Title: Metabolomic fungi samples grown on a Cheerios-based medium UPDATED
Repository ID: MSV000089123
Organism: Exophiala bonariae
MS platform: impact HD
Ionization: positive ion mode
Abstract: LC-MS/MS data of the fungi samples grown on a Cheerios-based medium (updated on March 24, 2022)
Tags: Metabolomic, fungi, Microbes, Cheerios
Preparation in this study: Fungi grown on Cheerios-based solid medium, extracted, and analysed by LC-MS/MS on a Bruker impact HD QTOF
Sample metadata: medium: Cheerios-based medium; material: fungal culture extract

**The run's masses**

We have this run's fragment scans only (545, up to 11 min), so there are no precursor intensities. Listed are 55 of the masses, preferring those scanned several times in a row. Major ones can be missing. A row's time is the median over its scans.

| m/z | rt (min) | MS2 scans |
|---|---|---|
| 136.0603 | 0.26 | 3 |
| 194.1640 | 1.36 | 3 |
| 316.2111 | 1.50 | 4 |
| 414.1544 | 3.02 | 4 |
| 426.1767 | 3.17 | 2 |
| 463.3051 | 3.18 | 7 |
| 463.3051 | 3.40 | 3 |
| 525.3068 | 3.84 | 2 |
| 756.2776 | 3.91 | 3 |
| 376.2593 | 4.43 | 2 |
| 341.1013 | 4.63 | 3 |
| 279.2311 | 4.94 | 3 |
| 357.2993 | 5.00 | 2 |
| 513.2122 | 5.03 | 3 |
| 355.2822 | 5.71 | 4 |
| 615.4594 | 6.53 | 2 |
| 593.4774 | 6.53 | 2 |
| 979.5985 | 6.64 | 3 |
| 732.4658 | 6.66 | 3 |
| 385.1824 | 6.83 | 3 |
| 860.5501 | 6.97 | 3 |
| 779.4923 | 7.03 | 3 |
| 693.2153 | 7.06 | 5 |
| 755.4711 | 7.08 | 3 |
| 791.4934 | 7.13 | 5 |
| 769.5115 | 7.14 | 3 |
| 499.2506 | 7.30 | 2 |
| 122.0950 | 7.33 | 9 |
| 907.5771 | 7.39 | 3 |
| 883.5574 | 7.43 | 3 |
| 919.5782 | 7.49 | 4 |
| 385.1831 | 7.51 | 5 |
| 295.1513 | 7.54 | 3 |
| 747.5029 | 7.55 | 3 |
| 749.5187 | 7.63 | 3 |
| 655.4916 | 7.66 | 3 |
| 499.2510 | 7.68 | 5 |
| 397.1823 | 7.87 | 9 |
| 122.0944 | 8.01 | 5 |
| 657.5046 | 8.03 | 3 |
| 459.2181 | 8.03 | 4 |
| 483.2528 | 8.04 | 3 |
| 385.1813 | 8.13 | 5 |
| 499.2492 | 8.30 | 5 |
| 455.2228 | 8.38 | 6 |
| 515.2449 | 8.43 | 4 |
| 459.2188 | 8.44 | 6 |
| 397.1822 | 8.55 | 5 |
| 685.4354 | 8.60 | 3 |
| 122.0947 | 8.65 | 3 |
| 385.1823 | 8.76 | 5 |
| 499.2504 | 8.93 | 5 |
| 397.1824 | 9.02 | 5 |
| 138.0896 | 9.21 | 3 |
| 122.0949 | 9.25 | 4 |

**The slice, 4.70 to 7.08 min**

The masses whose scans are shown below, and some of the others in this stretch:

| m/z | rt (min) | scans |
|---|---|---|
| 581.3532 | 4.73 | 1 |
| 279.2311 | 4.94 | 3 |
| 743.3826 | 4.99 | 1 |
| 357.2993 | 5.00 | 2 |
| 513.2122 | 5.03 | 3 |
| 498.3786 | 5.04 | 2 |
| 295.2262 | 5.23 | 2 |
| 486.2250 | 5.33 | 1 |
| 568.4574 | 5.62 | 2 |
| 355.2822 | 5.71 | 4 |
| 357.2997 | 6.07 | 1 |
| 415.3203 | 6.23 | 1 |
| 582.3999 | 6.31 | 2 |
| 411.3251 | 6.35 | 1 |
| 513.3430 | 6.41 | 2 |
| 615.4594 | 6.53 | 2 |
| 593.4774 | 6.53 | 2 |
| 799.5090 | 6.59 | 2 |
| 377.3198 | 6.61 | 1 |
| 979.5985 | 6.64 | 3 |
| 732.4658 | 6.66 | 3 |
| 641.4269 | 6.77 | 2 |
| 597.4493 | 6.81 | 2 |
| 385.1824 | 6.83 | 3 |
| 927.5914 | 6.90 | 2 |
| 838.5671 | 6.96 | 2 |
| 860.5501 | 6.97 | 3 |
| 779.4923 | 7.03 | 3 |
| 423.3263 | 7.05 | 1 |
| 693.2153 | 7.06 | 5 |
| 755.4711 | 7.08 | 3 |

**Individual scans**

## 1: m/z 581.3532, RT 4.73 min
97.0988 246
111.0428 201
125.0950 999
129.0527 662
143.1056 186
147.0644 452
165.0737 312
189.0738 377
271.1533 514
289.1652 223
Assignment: By mass alone: 143.1056 C8H15O2+.

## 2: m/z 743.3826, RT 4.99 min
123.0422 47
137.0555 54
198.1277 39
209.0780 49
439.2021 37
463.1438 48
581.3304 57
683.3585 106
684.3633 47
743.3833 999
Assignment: Neutral losses: C2H4O2 to 683.3585.

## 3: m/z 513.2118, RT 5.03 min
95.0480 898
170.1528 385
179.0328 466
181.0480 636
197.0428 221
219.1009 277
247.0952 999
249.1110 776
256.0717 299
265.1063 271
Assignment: The ion is C28H33O9+.
Annotated peaks: 95.0480 = C6H7O+; 179.0328 = C9H7O4+; 181.0480 = C9H9O4+; 197.0428 = C9H9O5+; 247.0952 = C14H15O4+; 249.1110 = C14H17O4+; 256.0717 = C15H12O4+•
Structure candidates for C28H32O9 [M+H]+, most likely first: 29% Bisvertinolone, CC=CC=CC(=O)C1=C(O)C2(C)C3C(C(=O)C=CC=CC)=C(O)C(C)=C(O)C3(C)OC2(O)C(C)(O)C1=O; 71% something else

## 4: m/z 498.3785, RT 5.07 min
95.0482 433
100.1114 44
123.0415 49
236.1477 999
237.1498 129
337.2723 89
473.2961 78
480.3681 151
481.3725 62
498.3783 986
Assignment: [M+H]+ of LDGTS 18:2, C28H51NO6 (rule-based lipid annotation).
Annotated peaks: 95.0482 = C6H7O+; 100.1114 = C6H14N+; 236.1477 = C10H22NO5+; 337.2723 = C21H37O3+; 498.3783 = C28H52NO6+ (precursor)

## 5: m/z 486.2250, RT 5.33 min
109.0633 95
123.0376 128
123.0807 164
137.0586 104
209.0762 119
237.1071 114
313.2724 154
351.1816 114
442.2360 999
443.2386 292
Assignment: Best ion formula, uncertain: C28H33NNaO5+. Another ion of the same compound would help confirm this.

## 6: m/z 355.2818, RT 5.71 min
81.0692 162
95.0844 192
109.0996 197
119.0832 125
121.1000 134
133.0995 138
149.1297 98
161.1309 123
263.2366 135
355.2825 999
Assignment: Ion C21H39O4+, likely [M+H]+ of C21H38O4; structure open. Likely class: Fatty Acyls.
Annotated peaks: 81.0692 = C6H9+; 95.0844 = C7H11+; 109.0996 = C8H13+; 121.1000 = C9H13+; 133.0995 = C10H13+; 161.1309 = C12H17+; 355.2825 = C21H39O4+ (precursor)

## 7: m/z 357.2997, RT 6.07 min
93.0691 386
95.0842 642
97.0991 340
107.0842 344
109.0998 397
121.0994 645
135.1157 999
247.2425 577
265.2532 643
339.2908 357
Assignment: Ion C21H41O4+, likely [M+H]+ of C21H40O4; structure open. Likely class: Glycerolipids.
Annotated peaks: 93.0691 = C7H9+; 95.0842 = C7H11+; 107.0842 = C8H11+; 109.0998 = C8H13+; 121.0994 = C9H13+; 135.1157 = C10H15+

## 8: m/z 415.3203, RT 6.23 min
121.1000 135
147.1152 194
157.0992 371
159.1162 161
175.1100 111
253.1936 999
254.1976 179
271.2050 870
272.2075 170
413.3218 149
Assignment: Ion C27H43O3+, likely [M+H]+ of C27H42O3; structure open. A better scan would help confirm this.
Annotated peaks: 121.1000 = C9H13+; 147.1152 = C11H15+; 157.0992 = C12H13+; 175.1100 = C12H15O+; 253.1936 = C19H25+
Structure candidates for C27H42O3 [M+H]+, most likely first: 17% diosgenin, CC1CCC2(OC1)OC1CC3C4CC=C5CC(O)CCC5(C)C4CCC3(C)C1C2C; 4% Pseudodiosgenin, CC1=C(CCC(C)CO)OC2CC3C4CC=C5CC(O)CCC5(C)C4CCC3(C)C12; 3% CC1CCC2(OC1)OC1CC3C4CC(O)C5CC=CCC5(C)C4CCC3(C)C1C2C; 76% something else

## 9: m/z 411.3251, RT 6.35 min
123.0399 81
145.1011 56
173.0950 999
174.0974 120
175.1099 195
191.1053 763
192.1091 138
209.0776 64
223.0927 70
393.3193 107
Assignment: The ion is C28H43O2+. Likely class: Steroids and steroid derivatives.
Annotated peaks: 173.0950 = C12H13O+; 175.1099 = C12H15O+; 191.1053 = C12H15O2+

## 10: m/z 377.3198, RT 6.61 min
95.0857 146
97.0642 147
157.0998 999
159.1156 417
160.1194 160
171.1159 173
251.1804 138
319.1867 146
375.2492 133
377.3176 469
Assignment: The ion is C28H41+. Another ion of the same compound would help confirm this.
Annotated peaks: 157.0998 = C12H13+; 159.1156 = C12H15+; 171.1159 = C13H15+; 377.3176 = C28H41+ (precursor)

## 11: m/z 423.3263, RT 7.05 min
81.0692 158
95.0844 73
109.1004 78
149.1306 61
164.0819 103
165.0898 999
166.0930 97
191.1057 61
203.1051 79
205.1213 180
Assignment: The ion is C29H43O2+. Likely class: Prenol lipids.
Annotated peaks: 81.0692 = C6H9+; 95.0844 = C7H11+; 109.1004 = C8H13+; 149.1306 = C11H17+; 164.0819 = C10H12O2+•; 165.0898 = C10H13O2+; 191.1057 = C12H15O2+; 203.1051 = C13H15O2+; 205.1213 = C13H17O2+

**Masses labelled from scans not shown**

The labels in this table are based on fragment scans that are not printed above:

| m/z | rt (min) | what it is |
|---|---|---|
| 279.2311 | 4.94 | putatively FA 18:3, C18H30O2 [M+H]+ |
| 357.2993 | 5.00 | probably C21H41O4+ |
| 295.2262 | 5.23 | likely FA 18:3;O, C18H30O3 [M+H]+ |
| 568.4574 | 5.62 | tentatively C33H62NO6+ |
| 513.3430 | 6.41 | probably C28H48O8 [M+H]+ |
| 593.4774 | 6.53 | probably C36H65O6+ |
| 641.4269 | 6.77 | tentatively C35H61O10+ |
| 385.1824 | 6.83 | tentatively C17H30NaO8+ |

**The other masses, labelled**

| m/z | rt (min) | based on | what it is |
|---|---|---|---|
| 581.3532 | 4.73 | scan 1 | unknown |
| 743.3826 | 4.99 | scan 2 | unknown |
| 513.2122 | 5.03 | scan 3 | C28H33O9+ |
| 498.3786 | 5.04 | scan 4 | LDGTS 18:2, C28H51NO6 [M+H]+ |
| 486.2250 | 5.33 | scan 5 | tentatively C28H33NNaO5+ |
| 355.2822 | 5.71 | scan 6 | probably C21H38O4 [M+H]+ |
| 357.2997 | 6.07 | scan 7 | probably C21H40O4 [M+H]+ |
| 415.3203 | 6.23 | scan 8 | probably C27H42O3 [M+H]+ |
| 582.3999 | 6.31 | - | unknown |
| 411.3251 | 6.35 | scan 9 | C28H43O2+ |
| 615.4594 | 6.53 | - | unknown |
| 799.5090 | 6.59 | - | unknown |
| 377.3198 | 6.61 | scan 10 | probably C28H41+ |
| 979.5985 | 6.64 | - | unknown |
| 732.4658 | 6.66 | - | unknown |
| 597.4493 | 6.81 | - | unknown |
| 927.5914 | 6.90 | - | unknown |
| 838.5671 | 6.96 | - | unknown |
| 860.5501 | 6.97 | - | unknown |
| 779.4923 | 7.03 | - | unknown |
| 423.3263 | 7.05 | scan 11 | C29H43O2+ |
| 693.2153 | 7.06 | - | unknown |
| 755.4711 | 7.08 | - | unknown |